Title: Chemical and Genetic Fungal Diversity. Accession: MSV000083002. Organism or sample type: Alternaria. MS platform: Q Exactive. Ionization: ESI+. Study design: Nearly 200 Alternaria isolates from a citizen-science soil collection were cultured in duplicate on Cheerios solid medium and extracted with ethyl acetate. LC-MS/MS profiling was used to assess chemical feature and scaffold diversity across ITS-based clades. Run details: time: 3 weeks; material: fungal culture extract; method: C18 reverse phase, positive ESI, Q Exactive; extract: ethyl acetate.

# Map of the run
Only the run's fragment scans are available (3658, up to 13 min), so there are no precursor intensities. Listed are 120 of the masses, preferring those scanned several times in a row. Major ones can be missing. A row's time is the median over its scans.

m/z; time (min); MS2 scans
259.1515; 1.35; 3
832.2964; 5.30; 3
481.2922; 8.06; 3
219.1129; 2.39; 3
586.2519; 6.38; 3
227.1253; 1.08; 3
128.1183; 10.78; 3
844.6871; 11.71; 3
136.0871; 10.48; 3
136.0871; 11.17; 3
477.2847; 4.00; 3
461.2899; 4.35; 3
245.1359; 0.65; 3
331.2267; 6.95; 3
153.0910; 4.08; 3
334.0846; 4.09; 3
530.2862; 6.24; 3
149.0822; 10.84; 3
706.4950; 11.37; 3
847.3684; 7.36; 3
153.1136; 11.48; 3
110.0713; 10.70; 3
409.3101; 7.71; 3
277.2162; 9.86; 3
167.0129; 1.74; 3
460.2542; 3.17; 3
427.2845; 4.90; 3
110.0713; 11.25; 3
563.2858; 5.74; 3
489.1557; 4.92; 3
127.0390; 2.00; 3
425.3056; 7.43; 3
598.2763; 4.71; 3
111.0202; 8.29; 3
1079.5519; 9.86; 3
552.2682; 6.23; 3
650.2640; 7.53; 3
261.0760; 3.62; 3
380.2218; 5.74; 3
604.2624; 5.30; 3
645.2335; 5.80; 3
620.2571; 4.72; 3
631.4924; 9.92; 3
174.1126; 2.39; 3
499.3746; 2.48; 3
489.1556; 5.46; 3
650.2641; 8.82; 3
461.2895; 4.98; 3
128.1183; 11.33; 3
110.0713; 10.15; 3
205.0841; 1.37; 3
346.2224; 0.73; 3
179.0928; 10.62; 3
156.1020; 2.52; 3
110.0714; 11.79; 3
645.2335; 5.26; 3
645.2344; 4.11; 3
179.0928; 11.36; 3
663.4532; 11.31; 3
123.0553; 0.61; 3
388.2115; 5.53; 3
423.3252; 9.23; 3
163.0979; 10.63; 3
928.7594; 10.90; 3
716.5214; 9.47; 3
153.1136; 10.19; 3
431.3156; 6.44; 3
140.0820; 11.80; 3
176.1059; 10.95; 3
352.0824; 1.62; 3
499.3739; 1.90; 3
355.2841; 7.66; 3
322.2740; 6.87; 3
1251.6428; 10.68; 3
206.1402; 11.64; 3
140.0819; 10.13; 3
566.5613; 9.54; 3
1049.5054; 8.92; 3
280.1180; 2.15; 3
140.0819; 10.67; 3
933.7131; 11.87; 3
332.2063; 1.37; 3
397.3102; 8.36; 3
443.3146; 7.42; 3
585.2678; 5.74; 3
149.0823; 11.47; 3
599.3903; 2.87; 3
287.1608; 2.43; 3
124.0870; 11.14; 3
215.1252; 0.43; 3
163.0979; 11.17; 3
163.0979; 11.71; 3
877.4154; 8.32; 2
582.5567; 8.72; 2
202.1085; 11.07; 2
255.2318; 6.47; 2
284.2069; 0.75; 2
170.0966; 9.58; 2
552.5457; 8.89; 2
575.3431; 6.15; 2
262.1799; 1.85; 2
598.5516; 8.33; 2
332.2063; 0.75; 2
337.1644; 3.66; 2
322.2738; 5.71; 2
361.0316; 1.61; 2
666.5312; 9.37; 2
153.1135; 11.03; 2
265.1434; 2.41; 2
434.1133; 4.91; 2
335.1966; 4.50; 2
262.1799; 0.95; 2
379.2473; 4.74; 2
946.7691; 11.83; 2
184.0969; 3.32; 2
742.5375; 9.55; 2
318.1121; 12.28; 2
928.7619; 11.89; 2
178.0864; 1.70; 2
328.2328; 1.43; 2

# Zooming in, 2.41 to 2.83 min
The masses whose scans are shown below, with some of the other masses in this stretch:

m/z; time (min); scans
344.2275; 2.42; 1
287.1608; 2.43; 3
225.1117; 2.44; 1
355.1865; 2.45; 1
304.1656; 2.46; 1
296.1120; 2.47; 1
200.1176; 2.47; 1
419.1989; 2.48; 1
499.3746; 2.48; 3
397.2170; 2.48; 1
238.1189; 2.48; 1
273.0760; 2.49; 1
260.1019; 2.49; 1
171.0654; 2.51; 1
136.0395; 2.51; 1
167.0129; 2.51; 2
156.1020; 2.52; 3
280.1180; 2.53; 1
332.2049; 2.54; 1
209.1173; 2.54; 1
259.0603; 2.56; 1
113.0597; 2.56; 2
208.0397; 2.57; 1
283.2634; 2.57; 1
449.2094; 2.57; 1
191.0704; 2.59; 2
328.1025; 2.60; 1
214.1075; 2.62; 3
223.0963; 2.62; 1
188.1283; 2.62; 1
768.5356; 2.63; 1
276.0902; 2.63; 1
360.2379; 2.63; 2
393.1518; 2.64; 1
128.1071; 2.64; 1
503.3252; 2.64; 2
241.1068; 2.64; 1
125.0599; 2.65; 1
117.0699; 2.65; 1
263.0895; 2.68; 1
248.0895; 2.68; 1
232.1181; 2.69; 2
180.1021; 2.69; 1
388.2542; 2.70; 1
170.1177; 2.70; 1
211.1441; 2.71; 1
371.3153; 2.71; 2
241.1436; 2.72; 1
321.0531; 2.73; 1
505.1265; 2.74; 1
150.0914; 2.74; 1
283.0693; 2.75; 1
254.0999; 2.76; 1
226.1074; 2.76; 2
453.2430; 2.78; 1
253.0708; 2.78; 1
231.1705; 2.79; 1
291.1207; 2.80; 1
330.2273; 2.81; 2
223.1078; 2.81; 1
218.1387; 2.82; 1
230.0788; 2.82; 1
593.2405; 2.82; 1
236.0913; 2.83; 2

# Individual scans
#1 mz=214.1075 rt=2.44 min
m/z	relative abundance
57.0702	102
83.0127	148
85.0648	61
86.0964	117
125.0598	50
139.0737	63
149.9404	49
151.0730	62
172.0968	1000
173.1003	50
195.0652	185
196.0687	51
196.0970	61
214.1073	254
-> Likely formula C10H15NO4 ([M+H]+, ion C10H16NO4+). Confidence 0.89.
Peak assignments: 57.0702 C4H9+ (loss of C6H7NO4); 83.0127 C4H3O2+ (loss of C6H13NO2); 85.0648 C5H9O+ (loss of C5H7NO3); 86.0964 C5H12N+ (loss of C5H4O4); 125.0598 C7H9O2+ (loss of C3H7NO2); 172.0968 C8H14NO3+ (loss of C2H2O); 196.0970 C10H14NO3+ (loss of H2O); 214.1073 C10H16NO4+ precursor

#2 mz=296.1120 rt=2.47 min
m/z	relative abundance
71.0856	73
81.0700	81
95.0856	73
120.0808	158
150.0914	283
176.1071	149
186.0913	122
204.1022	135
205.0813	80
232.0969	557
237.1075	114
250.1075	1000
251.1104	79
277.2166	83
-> Likely formula C14H17NO6 ([M+H]+, ion C14H18NO6+). Confidence 0.96.
Peak assignments: 71.0856 C5H11+; 81.0700 C6H9+; 95.0856 C7H11+; 120.0808 C8H10N+ (loss of C6H8O6); 150.0914 C9H12NO+ (loss of C5H6O5); 176.1071 C11H14NO+ (loss of C3H4O5); 186.0913 C12H12NO+ (loss of C2H6O5); 204.1022 C12H14NO2+ (loss of C2H4O4); 232.0969 C13H14NO3+ (loss of CH2O2 + H2O); 250.1075 C13H16NO4+ (loss of CH2O2)

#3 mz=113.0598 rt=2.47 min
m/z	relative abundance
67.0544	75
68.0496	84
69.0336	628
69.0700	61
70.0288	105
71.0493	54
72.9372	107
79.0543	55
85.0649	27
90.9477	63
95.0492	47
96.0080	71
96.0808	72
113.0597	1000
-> The ion is C6H9O2+. May be an in-source fragment. Confidence 1.00.
Peak assignments: 67.0544 C5H7+ (loss of CH2O2); 69.0336 C4H5O+ (loss of C2H4O); 69.0700 C5H9+ (loss of CO2); 71.0493 C4H7O+ (loss of C2H2O); 85.0649 C5H9O+ (loss of CO); 95.0492 C6H7O+ (loss of H2O); 113.0597 C6H9O2+ precursor

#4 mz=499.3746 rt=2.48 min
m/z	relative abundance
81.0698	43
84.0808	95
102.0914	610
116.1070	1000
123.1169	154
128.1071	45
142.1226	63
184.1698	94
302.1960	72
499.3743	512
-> Likely formula C27H50N2O6 ([M+H]+, ion C27H51N2O6+). Confidence 0.97.
Peak assignments: 81.0698 C6H9+; 84.0808 C5H10N+; 102.0914 C5H12NO+; 116.1070 C6H14NO+; 123.1169 C9H15+; 128.1071 C7H14NO+; 142.1226 C8H16NO+; 184.1698 C11H22NO+; 302.1960 C15H28NO5+ (loss of C12H23NO); 499.3743 C27H51N2O6+ precursor

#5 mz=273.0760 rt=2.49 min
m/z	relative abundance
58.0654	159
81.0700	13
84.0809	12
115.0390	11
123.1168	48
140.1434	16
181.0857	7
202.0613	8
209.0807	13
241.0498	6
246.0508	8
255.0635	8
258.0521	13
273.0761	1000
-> Tentative composition C15H13O5+.

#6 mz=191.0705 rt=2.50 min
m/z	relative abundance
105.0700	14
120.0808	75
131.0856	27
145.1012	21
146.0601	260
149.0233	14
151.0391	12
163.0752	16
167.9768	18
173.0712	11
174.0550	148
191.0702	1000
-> Fragments with one fitting formula: 131.0856 C10H11+, 105.0700 C8H9+.

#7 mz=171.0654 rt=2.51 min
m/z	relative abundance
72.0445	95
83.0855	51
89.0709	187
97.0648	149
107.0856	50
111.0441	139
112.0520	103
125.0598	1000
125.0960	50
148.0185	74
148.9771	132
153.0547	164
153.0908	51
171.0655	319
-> Likely formula C8H10O4 ([M+H]+, ion C8H11O4+). Confidence 0.99.
Candidates for C8H10O4 [M+H]+, with the chance of each: Penicillic acid, C=C(C)C(=O)C(=CC(=O)O)OC (0.15); 5-hydroxy-4-methoxy-5-prop-1-en-2-ylfuran-2-one, C=C(C)C1(O)OC(=O)C=C1OC (0.06); something else (0.79)
Peak assignments: 83.0855 C6H11+ (loss of C2O4); 97.0648 C6H9O+ (loss of C2H2O3); 111.0441 C6H7O2+ (loss of C2H4O2); 125.0598 C7H9O2+ (loss of CH2O2); 153.0547 C8H9O3+ (loss of H2O); 171.0655 C8H11O4+ precursor

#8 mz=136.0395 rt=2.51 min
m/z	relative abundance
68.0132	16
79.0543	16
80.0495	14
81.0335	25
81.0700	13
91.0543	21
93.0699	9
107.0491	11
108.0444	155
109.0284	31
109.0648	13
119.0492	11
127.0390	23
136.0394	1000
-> The ion is C7H6NO2+. Confidence 0.98.
Peak assignments: 68.0132 C3H2NO+ (loss of C4H4O); 80.0495 C5H6N+ (loss of C2O2); 81.0335 C5H5O+ (loss of C2HNO); 108.0444 C6H6NO+ (loss of CO); 109.0284 C6H5O2+ (loss of HCN); 136.0394 C7H6NO2+ precursor

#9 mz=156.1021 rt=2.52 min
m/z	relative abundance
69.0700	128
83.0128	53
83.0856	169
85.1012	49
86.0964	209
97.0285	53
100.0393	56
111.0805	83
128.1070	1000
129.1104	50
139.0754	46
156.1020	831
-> The ion is C8H14NO2+. Confidence 1.00.
Peak assignments: 69.0700 C5H9+ (loss of C3H5NO2); 83.0128 C4H3O2+ (loss of C4H11N); 83.0856 C6H11+ (loss of C2H3NO2); 85.1012 C6H13+ (loss of C2HNO2); 86.0964 C5H12N+ (loss of C3H2O2); 97.0285 C5H5O2+ (loss of C3H9N); 100.0393 C4H6NO2+ (loss of C4H8); 111.0805 C7H11O+ (loss of CH3NO); 128.1070 C7H14NO+ (loss of CO); 139.0754 C8H11O2+ (loss of NH3); 156.1020 C8H14NO2+ precursor

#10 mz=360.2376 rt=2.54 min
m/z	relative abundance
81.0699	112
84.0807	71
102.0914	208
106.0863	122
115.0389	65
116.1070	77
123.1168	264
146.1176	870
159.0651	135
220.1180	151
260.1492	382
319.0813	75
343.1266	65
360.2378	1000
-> Likely formula C18H33NO6 ([M+H]+, ion C18H34NO6+). Confidence 0.97. Likely class: Fatty Acyls.
Candidates for C18H33NO6 [M+H]+, with the chance of each: COC(=O)CCC(=O)OCCOCCN1C(C)(C)CC(O)CC1(C)C (in silico) (0.13); COC(=O)CCC(=O)OC1CC(C)(C)N(OCC(C)(C)O)C(C)(C)C1 (0.07); something else (0.80)
Peak assignments: 81.0699 C6H9+; 84.0807 C5H10N+; 102.0914 C5H12NO+; 106.0863 C4H12NO2+; 115.0389 C5H7O3+; 116.1070 C6H14NO+; 123.1168 C9H15+; 146.1176 C7H16NO2+; 159.0651 C7H11O4+; 220.1180 C9H18NO5+ (loss of C9H16O); 260.1492 C12H22NO5+ (loss of C6H12O); 360.2378 C18H34NO6+ precursor

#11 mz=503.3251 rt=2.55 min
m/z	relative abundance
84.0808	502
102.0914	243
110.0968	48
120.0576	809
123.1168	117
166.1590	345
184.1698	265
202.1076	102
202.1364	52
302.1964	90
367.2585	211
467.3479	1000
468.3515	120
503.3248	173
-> Neutral losses: HCl to 467.3479. Fragments with one fitting formula: 166.1590 C11H20N+, 123.1168 C9H15+, 102.0914 C5H12NO+, 84.0808 C5H10N+.

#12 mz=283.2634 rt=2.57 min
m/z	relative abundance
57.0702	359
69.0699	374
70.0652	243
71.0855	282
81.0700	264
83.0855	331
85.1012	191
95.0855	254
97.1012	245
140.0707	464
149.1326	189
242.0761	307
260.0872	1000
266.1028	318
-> Fragments with one fitting formula: 97.1012 C7H13+, 95.0855 C7H11+, 85.1012 C6H13+, 83.0855 C6H11+, 81.0700 C6H9+, 71.0855 C5H11+, 70.0652 C4H8N+, 69.0699 C5H9+, 57.0702 C4H9+.

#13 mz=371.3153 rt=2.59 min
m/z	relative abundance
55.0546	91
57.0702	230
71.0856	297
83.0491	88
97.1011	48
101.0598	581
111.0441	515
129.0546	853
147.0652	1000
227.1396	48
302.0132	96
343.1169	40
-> Di(2-ethylhexyl) adipate, C22H42O4, [M+H]+, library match (level 2). SMILES CCCCC(CC)COC(=O)CCCCC(=O)OCC(CC)CCCC Stereochemistry is not determined.
Peak assignments: 55.0546 C4H7+; 57.0702 C4H9+ (piece *CCCC); 71.0856 C5H11+; 83.0491 C5H7O+; 101.0598 C5H9O2+; 111.0441 C6H7O2+; 129.0546 C6H9O3+; 147.0652 C6H11O4+

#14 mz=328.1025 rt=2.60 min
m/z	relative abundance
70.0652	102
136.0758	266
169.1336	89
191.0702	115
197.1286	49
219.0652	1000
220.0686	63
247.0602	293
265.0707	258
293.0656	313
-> The ion is C14H18NO8+. Confidence 1.00.
Peak assignments: 191.0702 C11H11O3+ (loss of C3H7NO5); 219.0652 C12H11O4+ (loss of C2H7NO4); 247.0602 C13H11O5+; 265.0707 C13H13O6+ (loss of CH5NO2); 293.0656 C14H13O7+ (loss of H2O + NH3)

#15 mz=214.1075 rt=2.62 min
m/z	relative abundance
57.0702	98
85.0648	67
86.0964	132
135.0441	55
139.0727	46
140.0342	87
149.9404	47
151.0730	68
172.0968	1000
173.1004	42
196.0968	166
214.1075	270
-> The ion is C10H16NO4+. Confidence 1.00.
Peak assignments: 57.0702 C4H9+ (loss of C6H7NO4); 85.0648 C5H9O+ (loss of C5H7NO3); 86.0964 C5H12N+ (loss of C5H4O4); 135.0441 C8H7O2+; 140.0342 C6H6NO3+ (loss of C4H10O); 172.0968 C8H14NO3+ (loss of C2H2O); 196.0968 C10H14NO3+ (loss of H2O); 214.1075 C10H16NO4+ precursor

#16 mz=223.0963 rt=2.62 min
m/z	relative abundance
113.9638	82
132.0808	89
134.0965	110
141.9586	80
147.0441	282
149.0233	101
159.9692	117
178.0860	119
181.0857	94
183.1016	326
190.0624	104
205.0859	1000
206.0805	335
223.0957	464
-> Likely formula C12H14O4 ([M+H]+, ion C12H15O4+). Confidence 0.93.
Peak assignments: 147.0441 C9H7O2+ (loss of C3H8O2); 149.0233 C8H5O3+ (loss of C4H10O); 181.0857 C10H13O3+ (loss of C2H2O); 190.0624 C11H10O3+•; 205.0859 C12H13O3+ (loss of H2O); 223.0957 C12H15O4+ precursor

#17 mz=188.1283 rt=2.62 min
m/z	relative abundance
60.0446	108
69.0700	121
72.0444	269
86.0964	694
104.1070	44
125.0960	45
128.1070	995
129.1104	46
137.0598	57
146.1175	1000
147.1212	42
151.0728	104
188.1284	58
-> Likely formula C9H17NO3 ([M+H]+, ion C9H18NO3+). Confidence 0.97.
Candidates for C9H17NO3 [M+H]+, with the chance of each: 5-acetamidopentyl acetate, CC(=O)NCCCCCOC(C)=O (0.28); something else (0.72)
Peak assignments: 60.0446 C2H6NO+ (loss of C7H12O2); 69.0700 C5H9+ (loss of C4H9NO3); 72.0444 C3H6NO+ (loss of C6H12O2); 86.0964 C5H12N+ (loss of C4H6O3); 104.1070 C5H14NO+ (loss of C4H4O2); 125.0960 C8H13O+ (loss of CH5NO2); 128.1070 C7H14NO+ (loss of C2H4O2); 146.1175 C7H16NO2+ (loss of C2H2O); 188.1284 C9H18NO3+ precursor

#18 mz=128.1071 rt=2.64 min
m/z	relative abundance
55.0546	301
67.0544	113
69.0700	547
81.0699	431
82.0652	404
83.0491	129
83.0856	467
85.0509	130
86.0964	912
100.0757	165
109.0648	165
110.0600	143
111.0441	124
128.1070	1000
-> The ion is C7H14NO+. May be an in-source fragment. Confidence 1.00.
Peak assignments: 55.0546 C4H7+ (loss of C3H7NO); 67.0544 C5H7+ (loss of C2H7NO); 69.0700 C5H9+ (loss of C2H5NO); 81.0699 C6H9+ (loss of CH5NO); 82.0652 C5H8N+ (loss of C2H6O); 83.0491 C5H7O+ (loss of C2H7N); 83.0856 C6H11+ (loss of CH3NO); 86.0964 C5H12N+ (loss of C2H2O); 100.0757 C5H10NO+ (loss of C2H4); 128.1070 C7H14NO+ precursor

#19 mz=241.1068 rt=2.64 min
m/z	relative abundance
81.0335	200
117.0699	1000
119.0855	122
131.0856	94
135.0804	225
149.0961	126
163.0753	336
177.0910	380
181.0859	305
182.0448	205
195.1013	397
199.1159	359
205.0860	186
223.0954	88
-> Likely formula C12H16O5 ([M+H]+, ion C12H17O5+). Confidence 0.92.
Candidates for C12H16O5 [M+H]+, with the chance of each: 2-carboxyethyl-5-furanpentanoic acid, O=C(O)CCCCc1ccc(CCC(=O)O)o1 (0.18); 3-methyl-5-carboxypropyl-2-furanpropanoic acid, Cc1cc(CCCC(=O)O)oc1CCC(=O)O (0.04); something else (0.78)
Peak assignments: 81.0335 C5H5O+ (loss of C7H12O4); 117.0699 C9H9+ (loss of C3H8O5); 119.0855 C9H11+ (loss of C3H6O5); 131.0856 C10H11+ (loss of C2H6O5); 135.0804 C9H11O+ (loss of C3H6O4); 149.0961 C10H13O+ (loss of C2H4O4); 163.0753 C10H11O2+ (loss of C2H6O3); 177.0910 C11H13O2+ (loss of CH2O2 + H2O); 181.0859 C10H13O3+ (loss of C2H4O2); 195.1013 C11H15O3+ (loss of CH2O2); 205.0860 C12H13O3+ (loss of 2 H2O)

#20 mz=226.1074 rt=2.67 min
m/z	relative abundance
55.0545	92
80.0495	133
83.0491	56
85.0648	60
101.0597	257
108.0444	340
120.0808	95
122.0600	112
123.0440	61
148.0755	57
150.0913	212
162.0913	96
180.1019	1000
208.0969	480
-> Likely formula C11H15NO4 ([M+H]+, ion C11H16NO4+). Confidence 1.00.
Candidates for C11H15NO4 [M+H]+, with the chance of each: 5-[2-formyl-5-(hydroxymethyl)pyrrol-1-yl]pentanoic acid, O=Cc1ccc(CO)n1CCCCC(=O)O (in silico) (0.11); something else (0.89)
Peak assignments: 55.0545 C4H7+ (loss of C7H9NO4); 80.0495 C5H6N+ (loss of C6H10O4); 83.0491 C5H7O+ (loss of C6H9NO3); 85.0648 C5H9O+ (loss of C6H7NO3); 101.0597 C5H9O2+ (loss of C6H7NO2); 108.0444 C6H6NO+ (loss of C5H10O3); 120.0808 C8H10N+ (loss of C3H6O4); 122.0600 C7H8NO+ (loss of C4H8O3); 123.0440 C7H7O2+ (loss of C4H9NO2); 148.0755 C9H10NO+ (loss of C2H6O3); 150.0913 C9H12NO+ (loss of C2H4O3); 162.0913 C10H12NO+ (loss of CH2O2 + H2O); 180.1019 C10H14NO2+ (loss of CH2O2); 208.0969 C11H14NO3+ (loss of H2O)

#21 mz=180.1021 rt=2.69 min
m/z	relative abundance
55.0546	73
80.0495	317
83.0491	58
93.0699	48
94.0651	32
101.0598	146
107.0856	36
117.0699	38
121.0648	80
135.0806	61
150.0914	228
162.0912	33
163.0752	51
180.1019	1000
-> The ion is C10H14NO2+. Confidence 0.99.
Peak assignments: 55.0546 C4H7+ (loss of C6H7NO2); 80.0495 C5H6N+ (loss of C5H8O2); 83.0491 C5H7O+ (loss of C5H7NO); 93.0699 C7H9+ (loss of C3H5NO2); 94.0651 C6H8N+ (loss of C4H6O2); 101.0598 C5H9O2+ (loss of C5H5N); 107.0856 C8H11+ (loss of C2H3NO2); 117.0699 C9H9+ (loss of CH5NO2); 121.0648 C8H9O+ (loss of C2H5NO); 135.0806 C9H11O+ (loss of CH3NO); 150.0914 C9H12NO+ (loss of CH2O); 162.0912 C10H12NO+ (loss of H2O); 163.0752 C10H11O2+ (loss of NH3); 180.1019 C10H14NO2+ precursor

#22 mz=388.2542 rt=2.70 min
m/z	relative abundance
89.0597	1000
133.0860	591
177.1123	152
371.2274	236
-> Octaethylene glycol, OCCOCCOCCOCCOCCOCCOCCOCCO; C16H34O9, [M+NH4]+. No standard was run. Confidence 0.91. Likely class: Organooxygen compounds.
Candidates for C16H34O9 [M+NH4]+, with the chance of each: Octaethylene glycol, OCCOCCOCCOCCOCCOCCOCCOCCO (0.91); something else (0.09)
Peak assignments: 89.0597 C4H9O2+ (piece *CCOCCO); 133.0860 C6H13O3+ (piece *CCOCCOCCO); 177.1123 C8H17O4+ (piece *CCOCCOCCOCCO); 371.2274 C16H35O9+ (loss of NH3)

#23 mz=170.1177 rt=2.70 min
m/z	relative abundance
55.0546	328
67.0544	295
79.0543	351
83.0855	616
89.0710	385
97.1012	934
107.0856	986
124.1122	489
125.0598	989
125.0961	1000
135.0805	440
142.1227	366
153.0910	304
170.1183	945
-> The ion is C9H16NO2+. Confidence 1.00.
Peak assignments: 55.0546 C4H7+ (loss of C5H9NO2); 67.0544 C5H7+ (loss of C4H9NO2); 79.0543 C6H7+ (loss of C3H9NO2); 83.0855 C6H11+ (loss of C3H5NO2); 97.1012 C7H13+ (loss of C2H3NO2); 107.0856 C8H11+ (loss of CH5NO2); 124.1122 C8H14N+ (loss of CH2O2); 125.0598 C7H9O2+ (loss of C2H7N); 125.0961 C8H13O+ (loss of CH3NO); 135.0805 C9H11O+ (loss of H2O + NH3); 142.1227 C8H16NO+ (loss of CO); 153.0910 C9H13O2+ (loss of NH3); 170.1183 C9H16NO2+ precursor

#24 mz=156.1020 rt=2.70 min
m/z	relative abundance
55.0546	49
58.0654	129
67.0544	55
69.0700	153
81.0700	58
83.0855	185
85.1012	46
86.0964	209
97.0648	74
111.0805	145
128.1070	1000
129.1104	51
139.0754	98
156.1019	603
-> Formula C8H13NO2, ion [M+H]+. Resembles Bemegride (CCC1(C)CC(=O)NC(=O)C1) but not peak for peak; possibly an isomer.
Peak assignments: 55.0546 C4H7+ (loss of C4H7NO2); 67.0544 C5H7+ (loss of C3H7NO2); 69.0700 C5H9+ (loss of C3H5NO2); 83.0855 C6H11+ (loss of C2H3NO2); 85.1012 C6H13+ (loss of C2HNO2); 86.0964 C5H12N+ (loss of C3H2O2); 97.0648 C6H9O+ (loss of C2H5NO); 111.0805 C7H11O+ (loss of CH3NO); 128.1070 C7H14NO+ (loss of CO); 139.0754 C8H11O2+ (loss of NH3); 156.1019 C8H14NO2+ precursor

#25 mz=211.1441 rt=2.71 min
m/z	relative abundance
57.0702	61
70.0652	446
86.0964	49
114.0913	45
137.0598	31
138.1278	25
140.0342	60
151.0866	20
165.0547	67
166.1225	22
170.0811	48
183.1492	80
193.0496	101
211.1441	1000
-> Level 3: C11H18N2O2 | [M+H]+ | Cyclo(proline-leucine) or isomer | CC(C)CC1N=C(O)C2CCCN2C1=O.
Peak assignments: 70.0652 C4H8N+ (loss of C7H11NO2); 86.0964 C5H12N+ (loss of C6H7NO2); 114.0913 C6H12NO+ (loss of C5H7NO); 138.1278 C9H16N+ (loss of C2H3NO2); 166.1225 C10H16NO+ (loss of CH3NO); 183.1492 C10H19N2O+ (loss of CO); 211.1441 C11H19N2O2+ precursor

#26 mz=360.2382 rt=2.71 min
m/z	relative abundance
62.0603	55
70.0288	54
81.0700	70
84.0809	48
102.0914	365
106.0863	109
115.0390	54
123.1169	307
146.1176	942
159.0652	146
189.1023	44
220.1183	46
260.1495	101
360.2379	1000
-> Likely formula C18H33NO6 ([M+H]+, ion C18H34NO6+). Confidence 0.97.
Candidates for C18H33NO6 [M+H]+, with the chance of each: COC(=O)CCC(=O)OC1CC(C)(C)N(OCC(C)(C)O)C(C)(C)C1 (0.04); CC(C)(O)CON1C(C)(C)CC(OC(=O)CCCC(=O)O)CC1(C)C (0.03); CC1(C)CC(O)CC(C)(C)N1CCOCCOC(=O)CCCC(=O)O (in silico) (0.03); something else (0.90)
Peak assignments: 62.0603 C2H8NO+; 70.0288 C3H4NO+; 81.0700 C6H9+; 84.0809 C5H10N+; 102.0914 C5H12NO+; 106.0863 C4H12NO2+; 115.0390 C5H7O3+; 123.1169 C9H15+; 146.1176 C7H16NO2+; 159.0652 C7H11O4+; 220.1183 C9H18NO5+ (loss of C9H16O); 260.1495 C12H22NO5+ (loss of C6H12O); 360.2379 C18H34NO6+ precursor

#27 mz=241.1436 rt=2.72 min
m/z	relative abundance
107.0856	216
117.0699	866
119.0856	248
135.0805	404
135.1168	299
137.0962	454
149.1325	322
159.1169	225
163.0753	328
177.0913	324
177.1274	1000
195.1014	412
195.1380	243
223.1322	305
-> Likely formula C13H20O4 ([M+H]+, ion C13H21O4+). Confidence 0.94.
Peak assignments: 107.0856 C8H11+ (loss of C5H10O4); 117.0699 C9H9+; 119.0856 C9H11+ (loss of C4H10O4); 135.0805 C9H11O+ (loss of C4H10O3); 135.1168 C10H15+ (loss of C3H6O4); 137.0962 C9H13O+ (loss of C4H8O3); 149.1325 C11H17+ (loss of C2H4O4); 159.1169 C12H15+; 163.0753 C10H11O2+; 177.0913 C11H13O2+; 177.1274 C12H17O+ (loss of CH2O2 + H2O); 195.1014 C11H15O3+ (loss of C2H6O); 195.1380 C12H19O2+ (loss of CH2O2); 223.1322 C13H19O3+ (loss of H2O)

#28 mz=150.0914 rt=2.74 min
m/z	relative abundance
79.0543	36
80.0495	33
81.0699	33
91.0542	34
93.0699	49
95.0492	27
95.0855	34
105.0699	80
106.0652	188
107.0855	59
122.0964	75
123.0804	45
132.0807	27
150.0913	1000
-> The ion is C9H12NO+. Confidence 0.99.
Peak assignments: 79.0543 C6H7+ (loss of C3H5NO); 80.0495 C5H6N+ (loss of C4H6O); 81.0699 C6H9+ (loss of C3H3NO); 91.0542 C7H7+ (loss of C2H5NO); 93.0699 C7H9+ (loss of C2H3NO); 95.0492 C6H7O+ (loss of C3H5N); 95.0855 C7H11+ (loss of C2HNO); 105.0699 C8H9+ (loss of CH3NO); 106.0652 C7H8N+ (loss of C2H4O); 107.0855 C8H11+ (loss of HNCO); 122.0964 C8H12N+ (loss of CO); 123.0804 C8H11O+ (loss of HCN); 132.0807 C9H10N+ (loss of H2O); 150.0913 C9H12NO+ precursor

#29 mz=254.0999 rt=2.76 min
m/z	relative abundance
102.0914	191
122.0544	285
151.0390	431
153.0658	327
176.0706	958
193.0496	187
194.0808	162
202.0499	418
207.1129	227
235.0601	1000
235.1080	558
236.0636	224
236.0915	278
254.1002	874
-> Tentative composition C10H17NNaO5+. Another ion of the same compound would help confirm this.

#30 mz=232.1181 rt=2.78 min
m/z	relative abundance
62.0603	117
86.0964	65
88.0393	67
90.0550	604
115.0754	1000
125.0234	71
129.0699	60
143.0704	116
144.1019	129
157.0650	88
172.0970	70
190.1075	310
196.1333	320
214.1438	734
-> Likely formula C10H17NO5 ([M+H]+, ion C10H18NO5+). Confidence 0.96. Likely class: Carboxylic acids and derivatives.
Peak assignments: 62.0603 C2H8NO+ (loss of C8H10O4); 86.0964 C5H12N+ (loss of C5H6O5); 88.0393 C3H6NO2+ (loss of C7H12O3); 90.0550 C3H8NO2+ (loss of C7H10O3); 115.0754 C6H11O2+ (loss of C4H7NO3); 125.0234 C6H5O3+; 143.0704 C7H11O3+ (loss of C3H7NO2); 144.1019 C7H14NO2+ (loss of C3H4O3); 172.0970 C8H14NO3+ (loss of C2H4O2); 190.1075 C8H16NO4+ (loss of C2H2O)

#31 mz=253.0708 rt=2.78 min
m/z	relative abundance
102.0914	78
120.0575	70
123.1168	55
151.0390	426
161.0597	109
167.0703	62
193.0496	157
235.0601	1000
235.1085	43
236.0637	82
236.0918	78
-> Likely formula C12H12O6 ([M+H]+, ion C12H13O6+). Confidence 0.98.
Candidates for C12H12O6 [M+H]+, with the chance of each: Cc1cc(O)cc2c1C(=O)CC(O)(CC(=O)O)O2 (in silico) (0.10); 5-(2,4-dihydroxy-6-methylphenyl)-3,5-dioxopentanoic acid, Cc1cc(O)cc(O)c1C(=O)CC(=O)CC(=O)O (0.06); CC1(O)CC(=O)c2c(CC(=O)O)cc(O)cc2O1 (in silico) (0.06); something else (0.78)
Peak assignments: 151.0390 C8H7O3+ (loss of C4H6O3); 161.0597 C10H9O2+ (loss of C2H4O4); 167.0703 C9H11O3+ (loss of C3H2O3); 193.0496 C10H9O4+ (loss of C2H4O2); 235.0601 C12H11O5+ (loss of H2O)

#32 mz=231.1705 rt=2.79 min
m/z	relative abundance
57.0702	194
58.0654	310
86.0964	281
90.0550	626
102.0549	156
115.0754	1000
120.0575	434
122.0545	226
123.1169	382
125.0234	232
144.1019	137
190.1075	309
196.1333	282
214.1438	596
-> Likely formula C11H19NO3 ([M+NH4]+, ion C11H23N2O3+). Confidence 0.94.
Peak assignments: 57.0702 C4H9+ (loss of C7H14N2O3); 58.0654 C3H8N+ (loss of C8H15NO3); 86.0964 C5H12N+ (loss of C6H11NO3); 90.0550 C3H8NO2+ (loss of C8H15NO); 102.0549 C4H8NO2+ (loss of C7H15NO); 115.0754 C6H11O2+ (loss of C5H12N2O); 120.0575 C8H8O+•; 123.1169 C9H15+ (loss of C2H8N2O3); 125.0234 C6H5O3+; 144.1019 C7H14NO2+ (loss of C4H9NO); 196.1333 C11H18NO2+ (loss of H2O + NH3); 214.1438 C11H20NO3+ (loss of NH3)

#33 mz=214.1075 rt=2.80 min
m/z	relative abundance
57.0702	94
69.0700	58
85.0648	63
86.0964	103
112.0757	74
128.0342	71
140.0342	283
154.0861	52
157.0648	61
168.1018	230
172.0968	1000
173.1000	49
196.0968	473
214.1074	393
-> Likely formula C10H15NO4 ([M+H]+, ion C10H16NO4+). Confidence 0.94.
Peak assignments: 57.0702 C4H9+ (loss of C6H7NO4); 69.0700 C5H9+ (loss of C5H7NO4); 85.0648 C5H9O+ (loss of C5H7NO3); 86.0964 C5H12N+ (loss of C5H4O4); 112.0757 C6H10NO+ (loss of C4H6O3); 128.0342 C5H6NO3+ (loss of C5H10O); 140.0342 C6H6NO3+ (loss of C4H10O); 154.0861 C8H12NO2+ (loss of C2H4O2); 168.1018 C9H14NO2+ (loss of CH2O2); 172.0968 C8H14NO3+ (loss of C2H2O); 196.0968 C10H14NO3+ (loss of H2O); 214.1074 C10H16NO4+ precursor

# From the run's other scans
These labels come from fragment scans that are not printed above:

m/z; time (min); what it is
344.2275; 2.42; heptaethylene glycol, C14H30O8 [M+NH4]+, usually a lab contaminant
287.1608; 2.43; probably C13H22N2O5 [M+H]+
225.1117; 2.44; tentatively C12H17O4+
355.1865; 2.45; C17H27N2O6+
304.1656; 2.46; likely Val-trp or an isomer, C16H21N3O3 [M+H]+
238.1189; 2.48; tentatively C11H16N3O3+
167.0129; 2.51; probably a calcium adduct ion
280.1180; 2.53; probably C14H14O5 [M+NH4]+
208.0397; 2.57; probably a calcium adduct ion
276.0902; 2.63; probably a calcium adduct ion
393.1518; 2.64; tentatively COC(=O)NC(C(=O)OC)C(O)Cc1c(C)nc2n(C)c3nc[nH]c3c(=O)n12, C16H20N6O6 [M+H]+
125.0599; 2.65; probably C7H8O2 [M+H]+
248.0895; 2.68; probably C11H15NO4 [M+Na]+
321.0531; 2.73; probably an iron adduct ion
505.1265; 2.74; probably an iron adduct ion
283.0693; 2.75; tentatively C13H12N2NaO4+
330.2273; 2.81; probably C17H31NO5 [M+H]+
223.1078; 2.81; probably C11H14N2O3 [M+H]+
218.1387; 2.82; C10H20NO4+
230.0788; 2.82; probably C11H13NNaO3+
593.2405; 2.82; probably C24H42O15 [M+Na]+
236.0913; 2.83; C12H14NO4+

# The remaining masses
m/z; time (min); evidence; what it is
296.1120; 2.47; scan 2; probably C14H17NO6 [M+H]+
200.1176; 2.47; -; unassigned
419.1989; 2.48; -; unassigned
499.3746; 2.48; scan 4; probably C27H50N2O6 [M+H]+
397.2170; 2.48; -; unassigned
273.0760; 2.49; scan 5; tentatively C15H13O5+
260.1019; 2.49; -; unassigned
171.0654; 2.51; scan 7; probably C8H10O4 [M+H]+
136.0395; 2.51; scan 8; C7H6NO2+
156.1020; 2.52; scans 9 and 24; tentatively Bemegride or an isomer, C8H13NO2 [M+H]+
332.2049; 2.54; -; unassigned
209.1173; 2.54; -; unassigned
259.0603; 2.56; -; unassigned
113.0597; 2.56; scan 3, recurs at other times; C6H9O2+ (perhaps background, or a peak's tail)
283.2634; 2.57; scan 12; unassigned
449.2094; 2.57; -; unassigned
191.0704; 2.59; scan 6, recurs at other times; unassigned (perhaps background, or a peak's tail)
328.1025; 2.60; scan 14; C14H18NO8+
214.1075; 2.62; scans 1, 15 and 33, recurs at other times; probably C10H15NO4 [M+H]+ (perhaps background, or a peak's tail)
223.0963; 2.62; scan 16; probably C12H14O4 [M+H]+
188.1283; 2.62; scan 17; probably C9H17NO3 [M+H]+
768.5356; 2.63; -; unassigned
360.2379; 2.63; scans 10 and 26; probably C18H33NO6 [M+H]+
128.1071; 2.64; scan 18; C7H14NO+
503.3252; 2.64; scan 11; unassigned
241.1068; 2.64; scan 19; probably C12H16O5 [M+H]+
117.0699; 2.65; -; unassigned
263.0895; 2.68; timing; probably [M+Na]+ of the molecule that gives 241.1068 (C12H16O5)
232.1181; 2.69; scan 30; probably C10H17NO5 [M+H]+
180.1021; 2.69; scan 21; C10H14NO2+
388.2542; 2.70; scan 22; Octaethylene glycol, C16H34O9 [M+NH4]+, usually a lab contaminant
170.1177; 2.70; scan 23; C9H16NO2+
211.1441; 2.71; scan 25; tentatively Cyclo(proline-leucine) or an isomer, C11H18N2O2 [M+H]+
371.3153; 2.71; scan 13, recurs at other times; putatively Di(2-ethylhexyl) adipate, C22H42O4 [M+H]+, usually a lab contaminant (perhaps background, or a peak's tail)
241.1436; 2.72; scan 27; probably C13H20O4 [M+H]+
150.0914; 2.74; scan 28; C9H12NO+
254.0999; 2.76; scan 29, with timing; probably [M+Na]+ of the molecule that gives 232.1181 (C10H17NO5)
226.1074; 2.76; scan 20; probably C11H15NO4 [M+H]+
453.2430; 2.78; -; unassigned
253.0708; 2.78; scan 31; probably C12H12O6 [M+H]+
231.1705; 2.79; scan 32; probably C11H19NO3 [M+NH4]+
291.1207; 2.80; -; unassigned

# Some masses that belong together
- At 2.64 min, 2 masses probably come from one molecule, C12H16O5: 241.1068 [M+H]+ and 263.0895 [M+Na]+.
- At 2.69 min, 2 masses probably come from one molecule, C10H17NO5: 232.1181 [M+H]+ and 254.0999 [M+Na]+.